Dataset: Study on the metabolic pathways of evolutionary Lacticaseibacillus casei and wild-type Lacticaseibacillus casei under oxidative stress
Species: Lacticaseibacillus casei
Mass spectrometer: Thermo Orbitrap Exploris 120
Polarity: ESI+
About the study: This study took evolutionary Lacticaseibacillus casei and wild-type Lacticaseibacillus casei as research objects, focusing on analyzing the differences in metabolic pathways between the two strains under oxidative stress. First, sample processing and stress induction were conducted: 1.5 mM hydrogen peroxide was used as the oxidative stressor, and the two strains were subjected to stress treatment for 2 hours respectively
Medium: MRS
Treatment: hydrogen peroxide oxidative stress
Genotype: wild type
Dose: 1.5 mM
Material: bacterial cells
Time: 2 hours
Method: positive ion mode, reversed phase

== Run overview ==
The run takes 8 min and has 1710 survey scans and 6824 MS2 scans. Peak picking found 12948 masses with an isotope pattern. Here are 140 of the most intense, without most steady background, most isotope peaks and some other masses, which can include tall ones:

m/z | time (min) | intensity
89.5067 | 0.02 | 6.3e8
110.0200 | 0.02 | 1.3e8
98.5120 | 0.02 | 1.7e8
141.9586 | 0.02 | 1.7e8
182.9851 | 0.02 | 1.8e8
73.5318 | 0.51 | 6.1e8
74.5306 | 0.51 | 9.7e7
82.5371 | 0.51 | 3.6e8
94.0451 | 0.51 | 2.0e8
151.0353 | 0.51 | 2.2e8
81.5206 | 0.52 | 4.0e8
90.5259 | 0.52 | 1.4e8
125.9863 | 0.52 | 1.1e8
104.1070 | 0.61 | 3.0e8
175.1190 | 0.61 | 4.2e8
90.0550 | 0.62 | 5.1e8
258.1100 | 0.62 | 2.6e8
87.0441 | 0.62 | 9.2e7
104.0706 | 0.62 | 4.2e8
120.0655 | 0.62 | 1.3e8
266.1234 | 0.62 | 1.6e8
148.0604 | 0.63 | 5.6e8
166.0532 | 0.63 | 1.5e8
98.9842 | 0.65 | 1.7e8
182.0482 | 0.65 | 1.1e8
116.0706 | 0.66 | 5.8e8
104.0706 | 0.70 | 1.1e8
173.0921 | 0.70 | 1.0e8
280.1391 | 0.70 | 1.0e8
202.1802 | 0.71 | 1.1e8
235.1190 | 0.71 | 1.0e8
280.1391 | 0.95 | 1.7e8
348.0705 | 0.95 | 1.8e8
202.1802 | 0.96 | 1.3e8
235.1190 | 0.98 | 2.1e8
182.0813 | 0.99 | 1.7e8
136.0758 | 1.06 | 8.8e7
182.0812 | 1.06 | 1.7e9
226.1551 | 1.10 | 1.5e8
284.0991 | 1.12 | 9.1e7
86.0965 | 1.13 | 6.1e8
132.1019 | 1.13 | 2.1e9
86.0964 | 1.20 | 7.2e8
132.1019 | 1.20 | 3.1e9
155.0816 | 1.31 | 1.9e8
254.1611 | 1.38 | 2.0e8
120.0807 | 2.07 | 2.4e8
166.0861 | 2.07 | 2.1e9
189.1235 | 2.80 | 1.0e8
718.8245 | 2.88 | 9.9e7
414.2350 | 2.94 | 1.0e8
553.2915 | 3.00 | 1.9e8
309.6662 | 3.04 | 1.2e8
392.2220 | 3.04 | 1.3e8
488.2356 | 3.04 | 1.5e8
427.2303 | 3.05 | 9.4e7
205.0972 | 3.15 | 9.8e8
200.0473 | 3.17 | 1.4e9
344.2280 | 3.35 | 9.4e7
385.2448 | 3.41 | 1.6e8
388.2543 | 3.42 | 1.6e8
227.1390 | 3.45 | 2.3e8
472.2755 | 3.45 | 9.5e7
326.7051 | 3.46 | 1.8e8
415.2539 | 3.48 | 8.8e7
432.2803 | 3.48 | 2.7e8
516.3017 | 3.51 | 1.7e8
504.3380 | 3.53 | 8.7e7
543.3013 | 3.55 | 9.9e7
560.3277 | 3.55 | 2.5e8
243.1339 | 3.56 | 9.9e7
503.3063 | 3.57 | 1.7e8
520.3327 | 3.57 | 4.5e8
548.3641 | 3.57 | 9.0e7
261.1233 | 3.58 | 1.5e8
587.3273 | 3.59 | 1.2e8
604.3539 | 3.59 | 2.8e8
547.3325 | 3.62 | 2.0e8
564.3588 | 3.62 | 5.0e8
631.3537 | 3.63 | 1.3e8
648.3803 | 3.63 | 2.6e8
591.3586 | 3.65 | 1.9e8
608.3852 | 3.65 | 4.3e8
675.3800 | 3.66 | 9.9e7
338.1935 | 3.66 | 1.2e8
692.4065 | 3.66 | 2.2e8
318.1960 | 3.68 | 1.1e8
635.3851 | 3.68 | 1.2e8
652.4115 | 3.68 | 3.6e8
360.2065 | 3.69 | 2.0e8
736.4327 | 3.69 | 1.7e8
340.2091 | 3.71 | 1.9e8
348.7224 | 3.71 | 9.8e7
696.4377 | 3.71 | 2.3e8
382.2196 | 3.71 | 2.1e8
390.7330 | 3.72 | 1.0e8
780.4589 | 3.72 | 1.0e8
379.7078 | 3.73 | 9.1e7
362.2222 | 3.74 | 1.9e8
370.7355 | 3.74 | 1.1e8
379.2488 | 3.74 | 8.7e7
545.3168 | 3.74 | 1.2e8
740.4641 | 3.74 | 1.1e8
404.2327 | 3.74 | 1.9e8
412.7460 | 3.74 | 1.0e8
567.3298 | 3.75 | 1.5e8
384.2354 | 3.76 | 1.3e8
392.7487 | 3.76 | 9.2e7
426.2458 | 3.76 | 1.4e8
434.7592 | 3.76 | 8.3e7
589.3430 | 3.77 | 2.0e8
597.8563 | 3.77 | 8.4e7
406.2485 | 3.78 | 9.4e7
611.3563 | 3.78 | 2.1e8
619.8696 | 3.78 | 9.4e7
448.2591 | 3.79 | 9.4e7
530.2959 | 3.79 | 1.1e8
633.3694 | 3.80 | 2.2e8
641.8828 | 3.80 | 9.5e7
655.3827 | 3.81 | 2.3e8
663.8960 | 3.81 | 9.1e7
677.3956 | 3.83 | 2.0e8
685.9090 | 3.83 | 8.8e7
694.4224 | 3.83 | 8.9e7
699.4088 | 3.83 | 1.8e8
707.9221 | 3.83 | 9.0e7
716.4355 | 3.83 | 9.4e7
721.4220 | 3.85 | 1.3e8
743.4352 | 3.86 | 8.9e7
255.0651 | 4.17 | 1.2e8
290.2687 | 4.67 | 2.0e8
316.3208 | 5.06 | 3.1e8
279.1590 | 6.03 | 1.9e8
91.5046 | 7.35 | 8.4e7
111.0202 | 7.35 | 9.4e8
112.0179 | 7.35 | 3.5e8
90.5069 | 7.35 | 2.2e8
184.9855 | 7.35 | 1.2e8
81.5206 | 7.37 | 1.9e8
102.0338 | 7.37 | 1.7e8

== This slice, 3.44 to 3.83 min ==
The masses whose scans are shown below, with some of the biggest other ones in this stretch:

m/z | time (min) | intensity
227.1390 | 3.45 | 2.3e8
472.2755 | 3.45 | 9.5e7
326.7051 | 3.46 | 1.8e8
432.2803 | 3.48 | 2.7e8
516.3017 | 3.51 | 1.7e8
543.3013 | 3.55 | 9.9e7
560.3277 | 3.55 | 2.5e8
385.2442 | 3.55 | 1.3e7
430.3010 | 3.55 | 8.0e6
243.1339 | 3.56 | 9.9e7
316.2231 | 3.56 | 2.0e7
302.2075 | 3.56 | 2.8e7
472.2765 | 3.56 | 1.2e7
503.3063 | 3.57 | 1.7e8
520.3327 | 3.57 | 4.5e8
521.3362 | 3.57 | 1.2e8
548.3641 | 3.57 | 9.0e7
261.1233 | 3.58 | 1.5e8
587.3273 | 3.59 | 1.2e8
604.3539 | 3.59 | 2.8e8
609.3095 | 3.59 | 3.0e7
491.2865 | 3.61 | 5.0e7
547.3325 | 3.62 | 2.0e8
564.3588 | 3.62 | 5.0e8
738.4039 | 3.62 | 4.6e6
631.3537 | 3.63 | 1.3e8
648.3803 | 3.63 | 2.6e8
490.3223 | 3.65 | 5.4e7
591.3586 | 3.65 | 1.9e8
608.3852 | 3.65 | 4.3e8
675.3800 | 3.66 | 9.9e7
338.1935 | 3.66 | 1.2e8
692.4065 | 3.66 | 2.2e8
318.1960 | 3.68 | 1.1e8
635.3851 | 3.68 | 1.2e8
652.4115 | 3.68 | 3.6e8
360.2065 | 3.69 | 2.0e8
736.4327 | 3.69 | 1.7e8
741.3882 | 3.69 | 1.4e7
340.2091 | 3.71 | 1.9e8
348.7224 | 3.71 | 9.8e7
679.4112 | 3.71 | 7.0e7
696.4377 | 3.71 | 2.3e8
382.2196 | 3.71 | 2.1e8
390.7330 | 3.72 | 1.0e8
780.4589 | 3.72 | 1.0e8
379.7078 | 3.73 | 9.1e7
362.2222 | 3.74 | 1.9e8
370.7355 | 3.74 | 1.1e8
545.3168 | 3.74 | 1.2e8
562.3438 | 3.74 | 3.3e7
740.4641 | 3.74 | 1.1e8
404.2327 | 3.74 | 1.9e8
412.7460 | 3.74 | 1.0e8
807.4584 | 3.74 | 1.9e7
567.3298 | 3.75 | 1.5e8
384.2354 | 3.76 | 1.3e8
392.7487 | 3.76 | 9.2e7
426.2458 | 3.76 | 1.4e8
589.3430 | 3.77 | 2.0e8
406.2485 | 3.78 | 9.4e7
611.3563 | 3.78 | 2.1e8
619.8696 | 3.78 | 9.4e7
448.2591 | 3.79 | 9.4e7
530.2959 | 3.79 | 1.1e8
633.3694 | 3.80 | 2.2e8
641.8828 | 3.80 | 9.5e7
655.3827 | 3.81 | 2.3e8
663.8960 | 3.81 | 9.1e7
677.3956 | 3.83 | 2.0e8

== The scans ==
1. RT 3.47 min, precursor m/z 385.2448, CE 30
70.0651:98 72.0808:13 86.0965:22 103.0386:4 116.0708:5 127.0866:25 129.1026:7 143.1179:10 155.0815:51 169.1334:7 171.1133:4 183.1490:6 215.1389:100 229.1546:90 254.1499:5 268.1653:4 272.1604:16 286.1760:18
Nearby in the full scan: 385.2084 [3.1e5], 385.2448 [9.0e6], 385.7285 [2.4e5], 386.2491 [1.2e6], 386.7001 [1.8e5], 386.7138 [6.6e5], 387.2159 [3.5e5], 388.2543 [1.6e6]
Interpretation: Likely formula C18H32N4O5 ([M+H]+, ion C18H33N4O5+). Estimated probability 0.95. Likely class: Polypeptides.
Ranked candidates for C18H32N4O5 [M+H]+: CC(C)CC(N)C(=O)NCC(=O)N1CCCC1C(=O)NC(C(=O)O)C(C)C (in silico) (0.11); CCC(C)C(N)C(=O)NCC(=O)N1CCCC1C(=O)NC(C(=O)O)C(C)C (in silico) (0.09); something else (0.80)
Peak assignments: 286.1760 C13H24N3O4+; 272.1604 C12H22N3O4+; 268.1653 C13H22N3O3+; 254.1499 C12H20N3O3+; 229.1546 C11H21N2O3+; 215.1389 C10H19N2O3+; 183.1490 C10H19N2O+; 169.1334 C9H17N2O+; 155.0815 C7H11N2O2+; 143.1179 C7H15N2O+; 129.1026 C6H13N2O+; 127.0866 C6H11N2O+; 116.0708 C5H10NO2+; 86.0965 C5H12N+; 72.0808 C4H10N+; 70.0651 C4H8N+

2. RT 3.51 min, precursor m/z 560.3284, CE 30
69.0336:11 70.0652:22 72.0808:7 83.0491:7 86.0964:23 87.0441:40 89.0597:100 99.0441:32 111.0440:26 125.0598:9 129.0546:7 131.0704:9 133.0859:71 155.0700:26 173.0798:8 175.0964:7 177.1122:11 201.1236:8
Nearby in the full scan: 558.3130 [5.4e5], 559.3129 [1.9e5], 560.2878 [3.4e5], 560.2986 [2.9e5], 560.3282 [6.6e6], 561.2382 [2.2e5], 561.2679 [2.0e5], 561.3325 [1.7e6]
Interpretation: Ion formula C24H50NO13+; adduct and structure open. Estimated probability 0.99.
Peak assignments: 177.1122 C8H17O4+; 175.0964 C8H15O4+; 155.0700 C8H11O3+; 133.0859 C6H13O3+; 131.0704 C6H11O3+; 129.0546 C6H9O3+; 125.0598 C7H9O2+; 111.0440 C6H7O2+; 99.0441 C5H7O2+; 89.0597 C4H9O2+; 87.0441 C4H7O2+; 83.0491 C5H7O+; 69.0336 C4H5O+

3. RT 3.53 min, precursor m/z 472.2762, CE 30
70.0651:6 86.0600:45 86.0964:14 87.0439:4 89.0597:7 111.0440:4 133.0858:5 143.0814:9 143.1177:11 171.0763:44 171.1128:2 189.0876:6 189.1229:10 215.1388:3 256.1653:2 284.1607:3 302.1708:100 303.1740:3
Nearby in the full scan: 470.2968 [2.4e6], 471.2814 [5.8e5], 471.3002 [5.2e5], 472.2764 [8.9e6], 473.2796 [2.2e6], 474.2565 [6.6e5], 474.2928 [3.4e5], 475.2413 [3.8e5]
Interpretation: Likely formula C21H37N5O7 ([M+H]+, ion C21H38N5O7+). Estimated probability 0.96. Likely class: Carboxylic acids and derivatives.
Peak assignments: 302.1708 C13H24N3O5+; 189.1229 C8H17N2O3+; 189.0876 C7H13N2O4+; 171.0763 C7H11N2O3+; 143.1177 C7H15N2O+; 143.0814 C6H11N2O2+; 133.0858 C6H13O3+; 111.0440 C6H7O2+; 89.0597 C4H9O2+; 87.0439 C4H7O2+; 86.0964 C5H12N+; 86.0600 C4H8NO+; 70.0651 C4H8N+

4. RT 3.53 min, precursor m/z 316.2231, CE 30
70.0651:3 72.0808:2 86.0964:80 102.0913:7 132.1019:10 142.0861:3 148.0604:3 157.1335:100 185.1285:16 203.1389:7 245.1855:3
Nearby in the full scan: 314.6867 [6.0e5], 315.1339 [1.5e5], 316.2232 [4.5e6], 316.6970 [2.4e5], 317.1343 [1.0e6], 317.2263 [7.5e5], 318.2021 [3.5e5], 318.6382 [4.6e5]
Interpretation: Likely formula C15H29N3O4 ([M+H]+, ion C15H30N3O4+). Estimated probability 0.98.
Ranked candidates for C15H29N3O4 [M+H]+: Ala-Ile-Ile, CCC(C)C(NC(=O)C(NC(=O)C(C)N)C(C)CC)C(=O)O (0.08); Ala-Ile-Leu, CCC(C)C(NC(=O)C(C)N)C(=O)NC(CC(C)C)C(=O)O (0.06); Ala-Leu-Ile, CCC(C)C(NC(=O)C(CC(C)C)NC(=O)C(C)N)C(=O)O (0.05); Ala-Leu-Leu, CC(C)CC(NC(=O)C(CC(C)C)NC(=O)C(C)N)C(=O)O (0.03); something else (0.78)
Peak assignments: 203.1389 C9H19N2O3+; 185.1285 C9H17N2O2+; 157.1335 C8H17N2O+; 132.1019 C6H14NO2+; 102.0913 C5H12NO+; 86.0964 C5H12N+

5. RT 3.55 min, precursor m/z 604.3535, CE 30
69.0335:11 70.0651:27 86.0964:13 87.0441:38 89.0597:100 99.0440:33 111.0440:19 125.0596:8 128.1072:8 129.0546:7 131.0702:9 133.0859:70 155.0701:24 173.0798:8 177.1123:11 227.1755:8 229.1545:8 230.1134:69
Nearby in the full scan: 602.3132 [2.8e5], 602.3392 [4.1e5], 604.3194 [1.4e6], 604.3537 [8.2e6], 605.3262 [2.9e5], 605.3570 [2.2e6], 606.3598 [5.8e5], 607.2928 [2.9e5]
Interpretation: Ion formula C26H54NO14+; adduct and structure open. Estimated probability 0.92.
Peak assignments: 177.1123 C8H17O4+; 155.0701 C8H11O3+; 133.0859 C6H13O3+; 131.0702 C6H11O3+; 129.0546 C6H9O3+; 125.0596 C7H9O2+; 111.0440 C6H7O2+; 99.0440 C5H7O2+; 89.0597 C4H9O2+; 87.0441 C4H7O2+; 69.0335 C4H5O+

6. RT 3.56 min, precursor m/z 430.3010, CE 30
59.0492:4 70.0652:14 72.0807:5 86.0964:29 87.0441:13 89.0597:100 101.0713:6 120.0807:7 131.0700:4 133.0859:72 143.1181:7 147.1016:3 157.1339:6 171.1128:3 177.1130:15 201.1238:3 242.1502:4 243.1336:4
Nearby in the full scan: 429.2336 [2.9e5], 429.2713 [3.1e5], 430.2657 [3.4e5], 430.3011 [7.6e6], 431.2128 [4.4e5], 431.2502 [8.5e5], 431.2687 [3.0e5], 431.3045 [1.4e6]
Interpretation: By mass alone: 157.1339 C8H17N2O+, 143.1181 C7H15N2O+, 133.0859 C6H13O3+, 120.0807 C8H10N+, 101.0713 C4H9N2O+, 89.0597 C4H9O2+, 87.0441 C4H7O2+, 86.0964 C5H12N+, 70.0652 C4H8N+. Possible markers: 133.0859 (polyethylene glycol unit), 89.0597 (polyethylene glycol unit), 86.0964 (leucine or isoleucine immonium).

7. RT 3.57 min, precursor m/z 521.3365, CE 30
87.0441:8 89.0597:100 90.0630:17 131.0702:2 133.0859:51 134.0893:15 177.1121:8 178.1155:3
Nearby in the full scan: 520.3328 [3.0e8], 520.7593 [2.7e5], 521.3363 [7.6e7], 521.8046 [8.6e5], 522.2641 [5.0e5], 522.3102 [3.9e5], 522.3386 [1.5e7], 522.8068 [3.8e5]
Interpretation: [M+NH4]+ of C22H46O12, probably undecaethylene glycol, OCCOCCOCCOCCOCCOCCOCCOCCOCCOCCOCCO. Estimated probability 0.90. Likely class: Organooxygen compounds. The selected precursor is its M+1 isotope peak.

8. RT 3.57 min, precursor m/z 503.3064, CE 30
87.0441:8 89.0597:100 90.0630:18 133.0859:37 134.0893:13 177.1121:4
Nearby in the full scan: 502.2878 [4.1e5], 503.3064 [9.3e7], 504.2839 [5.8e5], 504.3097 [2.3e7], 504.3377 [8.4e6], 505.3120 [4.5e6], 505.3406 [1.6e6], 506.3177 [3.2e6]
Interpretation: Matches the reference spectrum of undecaethylene glycol. Formula C22H46O12, ion [M+H]+, structure OCCOCCOCCOCCOCCOCCOCCOCCOCCOCCOCCO. (Organooxygen compounds).
Peak assignments: 177.1121 C8H17O4+ (piece *CCOCCOCCOCCO); 133.0859 C6H13O3+ (piece *CCOCCOCCO); 89.0597 C4H9O2+ (piece *CCOCCO); 87.0441 C4H7O2+

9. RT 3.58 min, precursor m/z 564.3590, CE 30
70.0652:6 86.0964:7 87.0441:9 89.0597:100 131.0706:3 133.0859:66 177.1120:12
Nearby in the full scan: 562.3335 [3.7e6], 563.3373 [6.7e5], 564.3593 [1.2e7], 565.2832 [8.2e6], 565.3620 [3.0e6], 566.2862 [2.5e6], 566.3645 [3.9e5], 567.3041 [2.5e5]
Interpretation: Ion formula C24H54NO13+; adduct and structure open. Estimated probability 1.00. Likely class: Organooxygen compounds.
Peak assignments: 177.1120 C8H17O4+; 133.0859 C6H13O3+; 89.0597 C4H9O2+; 87.0441 C4H7O2+

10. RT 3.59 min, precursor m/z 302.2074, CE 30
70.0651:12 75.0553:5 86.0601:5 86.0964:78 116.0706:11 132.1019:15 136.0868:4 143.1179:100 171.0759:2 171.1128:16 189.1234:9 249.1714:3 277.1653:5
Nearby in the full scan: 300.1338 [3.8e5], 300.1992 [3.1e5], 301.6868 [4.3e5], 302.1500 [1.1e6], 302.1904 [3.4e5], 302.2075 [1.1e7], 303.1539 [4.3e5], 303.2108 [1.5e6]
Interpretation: Likely formula C14H27N3O4 ([M+H]+, ion C14H28N3O4+). Estimated probability 0.97.
Ranked candidates for C14H27N3O4 [M+H]+: CC(C)CC(N)C(=O)NCC(=O)NC(CC(C)C)C(=O)O (0.13); Leu-Gly-Ile, CCC(C)C(NC(=O)CNC(=O)C(N)CC(C)C)C(=O)O (0.08); Ile-Gly-Leu, CCC(C)C(N)C(=O)NCC(=O)NC(CC(C)C)C(=O)O (0.07); Ile-Gly-Ile, CCC(C)C(N)C(=O)NCC(=O)NC(C(=O)O)C(C)CC (0.05); something else (0.67)
Peak assignments: 189.1234 C8H17N2O3+; 171.1128 C8H15N2O2+; 143.1179 C7H15N2O+; 132.1019 C6H14NO2+; 116.0706 C5H10NO2+; 86.0964 C5H12N+; 86.0601 C4H8NO+; 75.0553 C2H7N2O+; 70.0651 C4H8N+

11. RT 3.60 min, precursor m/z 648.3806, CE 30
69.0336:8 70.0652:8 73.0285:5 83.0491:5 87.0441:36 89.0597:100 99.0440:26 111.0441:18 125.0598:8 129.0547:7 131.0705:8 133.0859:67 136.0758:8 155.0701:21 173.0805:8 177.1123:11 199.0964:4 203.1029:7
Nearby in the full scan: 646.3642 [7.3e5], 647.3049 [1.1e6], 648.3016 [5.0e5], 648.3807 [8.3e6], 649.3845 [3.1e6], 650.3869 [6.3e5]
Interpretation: Likely formula C28H54O15 ([M+NH4]+, ion C28H58NO15+). Estimated probability 0.95.
Ranked candidates for C28H54O15 [M+NH4]+: OCCOCCOCCOCCOCCOCCOC1COC2C(OCCOCCOCCOCCOCCO)COC12 (in silico) (0.14); something else (0.86)
Peak assignments: 199.0964 C10H15O4+; 177.1123 C8H17O4+; 173.0805 C8H13O4+; 155.0701 C8H11O3+; 133.0859 C6H13O3+; 131.0705 C6H11O3+; 129.0547 C6H9O3+; 125.0598 C7H9O2+; 111.0441 C6H7O2+; 99.0440 C5H7O2+; 89.0597 C4H9O2+; 87.0441 C4H7O2+; 83.0491 C5H7O+; 73.0285 C3H5O2+; 69.0336 C4H5O+

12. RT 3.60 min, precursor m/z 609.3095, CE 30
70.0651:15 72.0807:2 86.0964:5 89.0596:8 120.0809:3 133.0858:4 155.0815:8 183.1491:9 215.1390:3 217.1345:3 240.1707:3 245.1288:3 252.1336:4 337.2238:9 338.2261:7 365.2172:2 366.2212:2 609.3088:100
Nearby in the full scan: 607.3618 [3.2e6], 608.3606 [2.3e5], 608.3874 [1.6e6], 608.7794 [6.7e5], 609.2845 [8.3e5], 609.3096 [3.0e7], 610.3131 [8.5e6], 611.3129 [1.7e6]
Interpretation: Comes out with scan 5, and the two masses fit one molecule, C26H50O14, as [M+NH4]+ there and [M+Na]+ here. Going by this scan only: By mass alone: 155.0815 C7H11N2O2+, 133.0858 C6H13O3+, 120.0809 C8H10N+, 89.0596 C4H9O2+, 86.0964 C5H12N+, 72.0807 C4H10N+, 70.0651 C4H8N+. Possible markers: 133.0858 (polyethylene glycol unit), 120.0809 (phenylalanine immonium), 89.0596 (polyethylene glycol unit).

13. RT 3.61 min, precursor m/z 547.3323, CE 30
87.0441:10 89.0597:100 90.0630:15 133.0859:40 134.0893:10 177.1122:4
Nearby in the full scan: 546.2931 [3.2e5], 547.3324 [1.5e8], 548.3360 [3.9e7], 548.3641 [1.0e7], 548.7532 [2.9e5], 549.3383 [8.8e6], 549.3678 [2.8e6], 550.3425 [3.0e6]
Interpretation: [M+H]+ of C24H50O13, probably dodecaethylene glycol, OCCOCCOCCOCCOCCOCCOCCOCCOCCOCCOCCOCCO. Estimated probability 0.83. Likely class: Organooxygen compounds.
Ranked candidates for C24H50O13 [M+H]+: dodecaethylene glycol, OCCOCCOCCOCCOCCOCCOCCOCCOCCOCCOCCOCCO (0.83); something else (0.17)
Peak assignments: 177.1122 C8H17O4+ (piece *CCOCCOCCOCCO); 133.0859 C6H13O3+ (piece *CCOCCOCCO); 89.0597 C4H9O2+ (piece *CCOCCO); 87.0441 C4H7O2+

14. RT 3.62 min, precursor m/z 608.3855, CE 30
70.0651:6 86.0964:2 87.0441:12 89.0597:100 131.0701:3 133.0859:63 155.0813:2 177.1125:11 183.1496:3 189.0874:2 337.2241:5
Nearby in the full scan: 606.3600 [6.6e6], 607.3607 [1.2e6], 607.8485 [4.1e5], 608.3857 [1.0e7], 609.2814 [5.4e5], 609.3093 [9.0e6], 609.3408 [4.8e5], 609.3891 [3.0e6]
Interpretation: Ion formula C26H58NO14+; adduct and structure open. Estimated probability 0.99. Likely class: Organooxygen compounds.
Peak assignments: 177.1125 C8H17O4+; 133.0859 C6H13O3+; 89.0597 C4H9O2+; 87.0441 C4H7O2+

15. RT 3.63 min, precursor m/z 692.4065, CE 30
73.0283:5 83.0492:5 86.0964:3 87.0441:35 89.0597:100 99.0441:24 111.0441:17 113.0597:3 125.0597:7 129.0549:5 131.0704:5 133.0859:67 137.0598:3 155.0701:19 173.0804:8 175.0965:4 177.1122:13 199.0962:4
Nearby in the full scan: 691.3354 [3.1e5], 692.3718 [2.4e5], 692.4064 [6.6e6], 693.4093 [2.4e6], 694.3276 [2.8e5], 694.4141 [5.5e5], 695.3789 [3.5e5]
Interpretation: Likely formula C30H58O16 ([M+NH4]+, ion C30H62NO16+). Estimated probability 0.98.
Peak assignments: 199.0962 C10H15O4+; 177.1122 C8H17O4+; 173.0804 C8H13O4+; 155.0701 C8H11O3+; 133.0859 C6H13O3+; 131.0704 C6H11O3+; 129.0549 C6H9O3+; 125.0597 C7H9O2+; 111.0441 C6H7O2+; 99.0441 C5H7O2+; 89.0597 C4H9O2+; 87.0441 C4H7O2+; 83.0492 C5H7O+; 73.0283 C3H5O2+

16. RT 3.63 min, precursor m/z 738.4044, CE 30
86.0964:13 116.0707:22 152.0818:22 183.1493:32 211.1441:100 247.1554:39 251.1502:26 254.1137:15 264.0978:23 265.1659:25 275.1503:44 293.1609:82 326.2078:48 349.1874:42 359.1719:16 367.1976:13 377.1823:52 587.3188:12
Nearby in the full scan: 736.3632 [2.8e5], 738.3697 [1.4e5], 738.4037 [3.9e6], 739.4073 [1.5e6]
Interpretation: Likely formula C34H55N7O11 ([M+H]+, ion C34H56N7O11+). Estimated probability 0.75.
Peak assignments: 377.1823 C18H25N4O5+; 367.1976 C17H27N4O5+; 359.1719 C18H23N4O4+; 349.1874 C17H25N4O4+; 293.1609 C14H21N4O3+; 275.1503 C14H19N4O2+; 265.1659 C13H21N4O2+; 264.0978 C12H14N3O4+; 254.1137 C11H16N3O4+; 251.1502 C12H19N4O2+; 247.1554 C13H19N4O+; 211.1441 C11H19N2O2+; 183.1493 C10H19N2O+; 152.0818 C7H10N3O+; 116.0707 C5H10NO2+; 86.0964 C5H12N+

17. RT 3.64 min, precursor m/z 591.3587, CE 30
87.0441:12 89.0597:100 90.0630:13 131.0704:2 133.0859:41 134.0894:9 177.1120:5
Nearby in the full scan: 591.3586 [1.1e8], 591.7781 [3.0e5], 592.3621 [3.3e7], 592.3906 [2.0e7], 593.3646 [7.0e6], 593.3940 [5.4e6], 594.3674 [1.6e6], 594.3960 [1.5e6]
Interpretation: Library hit: HO-PEG13-OH; C26H54O14; [M+H]+; OCCOCCOCCOCCOCCOCCOCCOCCOCCOCCOCCOCCOCCO.
Peak assignments: 177.1120 C8H17O4+ (piece *CCOCCOCCOCCO); 133.0859 C6H13O3+ (piece *CCOCCOCCO); 131.0704 C6H11O3+; 89.0597 C4H9O2+ (piece *CCOCCO); 87.0441 C4H7O2+

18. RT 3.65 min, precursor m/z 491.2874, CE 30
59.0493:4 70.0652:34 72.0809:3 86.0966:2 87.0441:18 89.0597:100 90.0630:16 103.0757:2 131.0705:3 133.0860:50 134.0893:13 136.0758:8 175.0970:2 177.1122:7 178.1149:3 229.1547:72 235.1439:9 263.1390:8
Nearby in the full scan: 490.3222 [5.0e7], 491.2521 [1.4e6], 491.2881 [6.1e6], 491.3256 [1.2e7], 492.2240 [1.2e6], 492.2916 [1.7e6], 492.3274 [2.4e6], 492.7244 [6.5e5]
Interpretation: Ion formula probably C25H39N4O6+. This scan alone may not settle the call. Estimated probability 0.87. The spectrum may be mixed.
Peak assignments: 263.1390 C14H19N2O3+; 235.1439 C13H19N2O2+; 229.1547 C11H21N2O3+; 136.0758 C8H10NO+; 87.0441 C4H7O2+; 70.0652 C4H8N+

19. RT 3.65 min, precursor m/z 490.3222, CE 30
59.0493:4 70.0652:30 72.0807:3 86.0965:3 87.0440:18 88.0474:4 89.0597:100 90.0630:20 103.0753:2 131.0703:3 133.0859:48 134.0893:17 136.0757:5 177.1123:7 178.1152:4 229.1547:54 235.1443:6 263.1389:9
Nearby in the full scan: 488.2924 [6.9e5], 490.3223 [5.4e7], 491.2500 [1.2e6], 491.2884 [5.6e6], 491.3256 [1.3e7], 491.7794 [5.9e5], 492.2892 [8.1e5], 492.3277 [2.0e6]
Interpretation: Ion formula C21H48NO11+; adduct and structure open. Estimated probability 0.96. Likely class: Organooxygen compounds.
Peak assignments: 177.1123 C8H17O4+; 133.0859 C6H13O3+; 89.0597 C4H9O2+; 87.0440 C4H7O2+

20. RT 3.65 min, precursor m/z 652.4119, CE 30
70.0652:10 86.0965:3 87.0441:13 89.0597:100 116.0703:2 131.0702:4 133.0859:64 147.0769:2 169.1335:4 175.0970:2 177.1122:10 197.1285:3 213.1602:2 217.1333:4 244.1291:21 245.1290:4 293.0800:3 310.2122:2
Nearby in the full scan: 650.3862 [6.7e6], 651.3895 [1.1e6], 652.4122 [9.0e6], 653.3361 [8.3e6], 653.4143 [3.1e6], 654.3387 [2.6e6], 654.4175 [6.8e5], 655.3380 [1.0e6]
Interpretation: [M+NH4]+ of C28H58O15, probably HO-PEG14-OH, OCCOCCOCCOCCOCCOCCOCCOCCOCCOCCOCCOCCOCCOCCO. Estimated probability 0.83. Likely class: Organooxygen compounds.
Ranked candidates for C28H58O15 [M+NH4]+: HO-PEG14-OH, OCCOCCOCCOCCOCCOCCOCCOCCOCCOCCOCCOCCOCCOCCO (0.83); something else (0.17)
Peak assignments: 177.1122 C8H17O4+ (piece *CCOCCOCCOCCO); 133.0859 C6H13O3+ (piece *CCOCCOCCO); 89.0597 C4H9O2+ (piece *CCOCCO); 87.0441 C4H7O2+

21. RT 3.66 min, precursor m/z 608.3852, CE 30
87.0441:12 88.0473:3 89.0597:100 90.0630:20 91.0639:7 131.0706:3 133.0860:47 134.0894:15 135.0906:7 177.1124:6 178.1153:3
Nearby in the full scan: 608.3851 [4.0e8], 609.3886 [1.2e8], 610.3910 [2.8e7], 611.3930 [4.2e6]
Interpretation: Comes out with scan 17, and the two masses fit one molecule, C26H54O14, as [M+H]+ there and [M+NH4]+ here. Formula C26H54O14, ion [M+NH4]+. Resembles HO-PEG13-OH (OCCOCCOCCOCCOCCOCCOCCOCCOCCOCCOCCOCCOCCO) but not peak for peak; possibly an isomer.
Peak assignments: 177.1124 C8H17O4+; 133.0860 C6H13O3+; 89.0597 C4H9O2+; 87.0441 C4H7O2+

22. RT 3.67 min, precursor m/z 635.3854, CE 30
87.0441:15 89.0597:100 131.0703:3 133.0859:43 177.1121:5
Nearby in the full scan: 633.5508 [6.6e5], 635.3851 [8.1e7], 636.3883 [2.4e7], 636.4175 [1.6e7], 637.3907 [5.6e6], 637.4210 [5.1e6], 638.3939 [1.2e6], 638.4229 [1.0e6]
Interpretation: Comes out with scan 20, and together they fit one molecule, C28H58O15, as [M+NH4]+ there and [M+H]+ here. [M+H]+ of C28H58O15, probably HO-PEG14-OH, OCCOCCOCCOCCOCCOCCOCCOCCOCCOCCOCCOCCOCCOCCO. Estimated probability 0.83. Likely class: Organooxygen compounds.
Ranked candidates for C28H58O15 [M+H]+: HO-PEG14-OH, OCCOCCOCCOCCOCCOCCOCCOCCOCCOCCOCCOCCOCCOCCO (0.83); something else (0.17)
Peak assignments: 177.1121 C8H17O4+ (piece *CCOCCOCCOCCO); 133.0859 C6H13O3+ (piece *CCOCCOCCO); 89.0597 C4H9O2+ (piece *CCOCCO); 87.0441 C4H7O2+

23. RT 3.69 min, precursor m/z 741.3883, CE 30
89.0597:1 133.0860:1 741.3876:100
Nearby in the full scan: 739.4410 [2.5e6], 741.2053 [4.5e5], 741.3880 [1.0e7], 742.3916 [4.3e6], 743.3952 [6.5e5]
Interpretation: Likely formula C32H62O17 ([M+Na]+, ion C32H62NaO17+). Another ion of the same compound would help confirm this. Estimated probability 0.82.
Peak assignments: 741.3876 C32H62NaO17+ (precursor); 133.0860 C6H13O3+; 89.0597 C4H9O2+

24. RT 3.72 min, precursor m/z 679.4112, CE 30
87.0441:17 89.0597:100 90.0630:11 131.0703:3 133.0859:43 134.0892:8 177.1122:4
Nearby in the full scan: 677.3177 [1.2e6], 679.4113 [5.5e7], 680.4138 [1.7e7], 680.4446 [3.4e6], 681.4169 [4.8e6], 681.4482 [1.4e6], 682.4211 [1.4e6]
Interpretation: [M+H]+ of C30H62O16, probably HO-PEG15-OH, OCCOCCOCCOCCOCCOCCOCCOCCOCCOCCOCCOCCOCCOCCOCCO. Estimated probability 0.86. Likely class: Organooxygen compounds.
Ranked candidates for C30H62O16 [M+H]+: HO-PEG15-OH, OCCOCCOCCOCCOCCOCCOCCOCCOCCOCCOCCOCCOCCOCCOCCO (0.86); something else (0.14)
Peak assignments: 177.1122 C8H17O4+ (piece *CCOCCOCCOCCO); 133.0859 C6H13O3+ (piece *CCOCCOCCO); 89.0597 C4H9O2+ (piece *CCOCCO); 87.0441 C4H7O2+

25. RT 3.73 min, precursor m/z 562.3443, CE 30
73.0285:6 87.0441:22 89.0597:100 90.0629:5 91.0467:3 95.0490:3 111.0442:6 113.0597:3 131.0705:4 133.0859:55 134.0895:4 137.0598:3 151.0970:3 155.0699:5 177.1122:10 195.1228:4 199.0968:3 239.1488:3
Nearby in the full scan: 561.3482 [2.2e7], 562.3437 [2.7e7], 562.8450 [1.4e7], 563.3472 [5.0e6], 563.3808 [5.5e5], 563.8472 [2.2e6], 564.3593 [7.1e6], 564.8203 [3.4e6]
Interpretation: Reads as multiply charged ion. Another ion of the same compound would help confirm this. Estimated probability 0.90.

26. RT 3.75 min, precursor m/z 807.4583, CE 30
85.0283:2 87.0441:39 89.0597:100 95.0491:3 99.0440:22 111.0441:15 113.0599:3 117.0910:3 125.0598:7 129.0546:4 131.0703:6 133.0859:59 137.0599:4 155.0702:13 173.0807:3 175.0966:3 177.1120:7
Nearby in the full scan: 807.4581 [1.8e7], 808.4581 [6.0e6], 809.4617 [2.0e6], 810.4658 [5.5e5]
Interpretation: By mass alone: 155.0702 C8H11O3+, 133.0859 C6H13O3+, 131.0703 C6H11O3+, 125.0598 C7H9O2+, 111.0441 C6H7O2+, 99.0440 C5H7O2+, 89.0597 C4H9O2+, 87.0441 C4H7O2+. Possible markers: 133.0859 (polyethylene glycol unit), 89.0597 (polyethylene glycol unit).

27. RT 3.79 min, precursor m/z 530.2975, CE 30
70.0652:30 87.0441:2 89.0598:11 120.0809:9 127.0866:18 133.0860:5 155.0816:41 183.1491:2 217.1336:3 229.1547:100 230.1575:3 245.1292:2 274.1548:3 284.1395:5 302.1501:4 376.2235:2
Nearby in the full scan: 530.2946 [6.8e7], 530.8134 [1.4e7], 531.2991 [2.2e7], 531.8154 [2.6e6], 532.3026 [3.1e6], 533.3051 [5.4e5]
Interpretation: Likely formula C27H39N5O6 ([M+H]+, ion C27H40N5O6+). Estimated probability 0.99. Likely class: Polypeptides.
Ranked candidates for C27H39N5O6 [M+H]+: CCC(C)C(NC(=O)C1CCCN1C(=O)C(Cc1ccccc1)NC(=O)C1CCCN1C(=O)CN)C(=O)O (0.49); CC(C)CC(NC(=O)C1CCCN1C(=O)C(Cc1ccccc1)NC(=O)C1CCCN1C(=O)CN)C(=O)O (0.21); something else (0.30)
Peak assignments: 284.1395 C16H18N3O2+; 229.1547 C11H21N2O3+; 155.0816 C7H11N2O2+; 127.0866 C6H11N2O+; 120.0809 C8H10N+; 70.0652 C4H8N+

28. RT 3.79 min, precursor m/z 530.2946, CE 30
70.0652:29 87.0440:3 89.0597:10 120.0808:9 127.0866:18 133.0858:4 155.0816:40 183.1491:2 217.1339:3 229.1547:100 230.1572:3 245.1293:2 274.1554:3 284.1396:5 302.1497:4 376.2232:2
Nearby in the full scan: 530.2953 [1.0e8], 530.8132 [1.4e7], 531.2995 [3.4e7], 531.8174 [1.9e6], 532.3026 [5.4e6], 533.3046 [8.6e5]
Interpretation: By mass alone: 155.0816 C7H11N2O2+, 127.0866 C6H11N2O+, 120.0808 C8H10N+, 89.0597 C4H9O2+, 70.0652 C4H8N+. Possible markers: 70.0652 (proline immonium). Formula candidates: C25H41N5NaO6+, score 0.21.

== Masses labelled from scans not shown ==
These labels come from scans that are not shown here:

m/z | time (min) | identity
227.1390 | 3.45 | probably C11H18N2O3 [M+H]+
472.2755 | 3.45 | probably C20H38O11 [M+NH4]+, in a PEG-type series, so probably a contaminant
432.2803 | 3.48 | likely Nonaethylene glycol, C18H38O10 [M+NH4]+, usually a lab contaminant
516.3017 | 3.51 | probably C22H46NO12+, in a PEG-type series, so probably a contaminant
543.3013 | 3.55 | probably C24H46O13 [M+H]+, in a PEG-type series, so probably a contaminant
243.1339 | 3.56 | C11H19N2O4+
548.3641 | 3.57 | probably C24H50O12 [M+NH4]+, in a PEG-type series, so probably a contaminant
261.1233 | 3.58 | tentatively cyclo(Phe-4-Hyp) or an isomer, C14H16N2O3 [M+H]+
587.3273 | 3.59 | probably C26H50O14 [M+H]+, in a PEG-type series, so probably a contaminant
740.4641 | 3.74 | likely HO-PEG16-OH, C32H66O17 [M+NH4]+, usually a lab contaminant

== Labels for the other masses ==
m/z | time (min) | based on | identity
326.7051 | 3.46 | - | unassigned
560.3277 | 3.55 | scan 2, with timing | probably [M+NH4]+ of the molecule that gives 543.3013 (C24H46O13), in a PEG-type series, so probably a contaminant
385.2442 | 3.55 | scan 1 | probably C18H32N4O5 [M+H]+
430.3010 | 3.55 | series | probably a PEG-type polymer or detergent, one of a series 44.026 Da apart in neutral mass
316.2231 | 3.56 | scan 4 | probably C15H29N3O4 [M+H]+
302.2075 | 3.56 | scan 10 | probably C14H27N3O4 [M+H]+
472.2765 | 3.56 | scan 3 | probably C21H37N5O7 [M+H]+
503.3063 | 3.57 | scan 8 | putatively undecaethylene glycol, C22H46O12 [M+H]+, usually a lab contaminant
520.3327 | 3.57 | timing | probably [M+NH4]+ of the molecule that gives 503.3063 (putatively undecaethylene glycol), usually a lab contaminant
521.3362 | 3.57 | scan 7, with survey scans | probably an isotope peak of 520.3327
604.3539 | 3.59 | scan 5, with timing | probably [M+NH4]+ of the molecule that gives 587.3273 (C26H50O14), in a PEG-type series, so probably a contaminant
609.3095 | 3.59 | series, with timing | probably [M+Na]+ of the molecule that gives 587.3273 (C26H50O14), in a PEG-type series, so probably a contaminant
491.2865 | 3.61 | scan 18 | tentatively C25H39N4O6+ (the spectrum may be mixed)
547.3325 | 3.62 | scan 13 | likely dodecaethylene glycol, C24H50O13 [M+H]+, usually a lab contaminant
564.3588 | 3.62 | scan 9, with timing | probably [M+NH4]+ of the molecule that gives 547.3325 (likely dodecaethylene glycol), usually a lab contaminant
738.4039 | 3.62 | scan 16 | probably C34H55N7O11 [M+H]+
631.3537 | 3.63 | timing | probably [M+H]+ of the molecule that gives 648.3803 (C28H54O15), in a PEG-type series, so probably a contaminant
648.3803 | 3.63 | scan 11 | probably C28H54O15 [M+NH4]+, in a PEG-type series, so probably a contaminant
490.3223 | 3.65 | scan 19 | C21H48NO11+, in a PEG-type series, so probably a contaminant
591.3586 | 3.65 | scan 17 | putatively HO-PEG13-OH, C26H54O14 [M+H]+, usually a lab contaminant
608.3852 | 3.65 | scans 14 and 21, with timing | probably [M+NH4]+ of the molecule that gives 591.3586 (putatively HO-PEG13-OH), usually a lab contaminant
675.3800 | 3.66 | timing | probably [M+H]+ of the molecule that gives 692.4065 (C30H58O16), in a PEG-type series, so probably a contaminant
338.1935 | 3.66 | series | probably a PEG-type polymer or detergent, one of a series 44.026 Da apart in neutral mass
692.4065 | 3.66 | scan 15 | probably C30H58O16 [M+NH4]+, in a PEG-type series, so probably a contaminant
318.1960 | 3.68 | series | probably a PEG-type polymer or detergent, one of a series 44.026 Da apart in neutral mass
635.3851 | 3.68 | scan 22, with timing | probably [M+H]+ of the molecule that gives 652.4115 (likely HO-PEG14-OH), usually a lab contaminant
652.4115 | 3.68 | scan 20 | likely HO-PEG14-OH, C28H58O15 [M+NH4]+, usually a lab contaminant
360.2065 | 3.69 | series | probably a PEG-type polymer or detergent, one of a series 44.026 Da apart in neutral mass
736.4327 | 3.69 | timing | probably [M+NH4]+ of the molecule that gives 741.3882 (C32H62O17), in a PEG-type series, so probably a contaminant
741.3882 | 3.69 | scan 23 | probably C32H62O17 [M+Na]+, in a PEG-type series, so probably a contaminant
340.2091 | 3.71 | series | probably a PEG-type polymer or detergent, one of a series 44.026 Da apart in neutral mass
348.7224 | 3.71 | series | probably a PEG-type polymer or detergent, one of a series 44.026 Da apart in neutral mass
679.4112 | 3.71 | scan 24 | likely HO-PEG15-OH, C30H62O16 [M+H]+, usually a lab contaminant
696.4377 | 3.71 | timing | probably [M+NH4]+ of the molecule that gives 679.4112 (likely HO-PEG15-OH), usually a lab contaminant
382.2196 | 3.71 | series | probably a PEG-type polymer or detergent, one of a series 44.026 Da apart in neutral mass
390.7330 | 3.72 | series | probably a PEG-type polymer or detergent, one of a series 44.026 Da apart in neutral mass
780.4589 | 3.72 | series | probably a PEG-type polymer or detergent, one of a series 44.026 Da apart in neutral mass
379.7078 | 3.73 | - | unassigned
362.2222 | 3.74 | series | probably a PEG-type polymer or detergent, one of a series 44.026 Da apart in neutral mass
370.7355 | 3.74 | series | probably a PEG-type polymer or detergent, one of a series 44.026 Da apart in neutral mass
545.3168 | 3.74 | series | probably a PEG-type polymer or detergent, one of a series 44.026 Da apart in neutral mass
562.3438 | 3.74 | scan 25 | probably a multiply charged ion, in a PEG-type series, so probably a contaminant
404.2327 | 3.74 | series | probably a PEG-type polymer or detergent, one of a series 44.026 Da apart in neutral mass
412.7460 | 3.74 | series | probably a PEG-type polymer or detergent, one of a series 44.026 Da apart in neutral mass
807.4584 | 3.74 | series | probably a PEG-type polymer or detergent, one of a series 44.026 Da apart in neutral mass
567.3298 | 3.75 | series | probably a PEG-type polymer or detergent, one of a series 44.026 Da apart in neutral mass
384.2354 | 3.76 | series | probably a PEG-type polymer or detergent, one of a series 44.026 Da apart in neutral mass
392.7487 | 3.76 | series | probably a PEG-type polymer or detergent, one of a series 44.026 Da apart in neutral mass
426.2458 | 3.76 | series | probably a PEG-type polymer or detergent, one of a series 44.026 Da apart in neutral mass
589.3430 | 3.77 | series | probably a PEG-type polymer or detergent, one of a series 44.026 Da apart in neutral mass
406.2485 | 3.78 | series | probably a PEG-type polymer or detergent, one of a series 44.026 Da apart in neutral mass
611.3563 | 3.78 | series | probably a PEG-type polymer or detergent, one of a series 44.026 Da apart in neutral mass
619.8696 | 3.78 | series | probably a PEG-type polymer or detergent, one of a series 44.026 Da apart in neutral mass
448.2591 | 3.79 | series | probably a PEG-type polymer or detergent, one of a series 44.026 Da apart in neutral mass
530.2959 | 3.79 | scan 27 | probably C27H39N5O6 [M+H]+
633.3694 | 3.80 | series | probably a PEG-type polymer or detergent, one of a series 44.026 Da apart in neutral mass
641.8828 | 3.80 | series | probably a PEG-type polymer or detergent, one of a series 44.026 Da apart in neutral mass
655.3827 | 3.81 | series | probably a PEG-type polymer or detergent, one of a series 44.026 Da apart in neutral mass
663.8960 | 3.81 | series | probably a PEG-type polymer or detergent, one of a series 44.026 Da apart in neutral mass
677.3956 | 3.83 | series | probably a PEG-type polymer or detergent, one of a series 44.026 Da apart in neutral mass

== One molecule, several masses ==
- At 3.55 min, 2 masses probably come from one molecule, C24H46O13, in a PEG-type series, so probably a contaminant: 543.3013 [M+H]+ and 560.3277 [M+NH4]+.
- At 3.57 min, 2 masses probably come from one molecule, putatively undecaethylene glycol (C22H46O12), usually a lab contaminant: 503.3063 [M+H]+ and 520.3327 [M+NH4]+.
- At 3.59 min, 3 masses probably come from one molecule, C26H50O14, in a PEG-type series, so probably a contaminant: 587.3273 [M+H]+, 609.3095 [M+Na]+ and 604.3539 [M+NH4]+.
- At 3.62 min, 2 masses probably come from one molecule, likely dodecaethylene glycol (C24H50O13), usually a lab contaminant: 547.3325 [M+H]+ and 564.3588 [M+NH4]+.
- At 3.63 min, 2 masses probably come from one molecule, C28H54O15, in a PEG-type series, so probably a contaminant: 648.3803 [M+NH4]+ and 631.3537 [M+H]+.
- At 3.65 min, 2 masses probably come from one molecule, putatively HO-PEG13-OH (C26H54O14), usually a lab contaminant: 591.3586 [M+H]+ and 608.3852 [M+NH4]+.
- At 3.66 min, 2 masses probably come from one molecule, C30H58O16, in a PEG-type series, so probably a contaminant: 692.4065 [M+NH4]+ and 675.3800 [M+H]+.
- At 3.68 min, 2 masses probably come from one molecule, likely HO-PEG14-OH (C28H58O15), usually a lab contaminant: 652.4115 [M+NH4]+ and 635.3851 [M+H]+.
- At 3.69 min, 2 masses probably come from one molecule, C32H62O17, in a PEG-type series, so probably a contaminant: 741.3882 [M+Na]+ and 736.4327 [M+NH4]+.
- At 3.71 min, 2 masses probably come from one molecule, likely HO-PEG15-OH (C30H62O16), usually a lab contaminant: 679.4112 [M+H]+ and 696.4377 [M+NH4]+.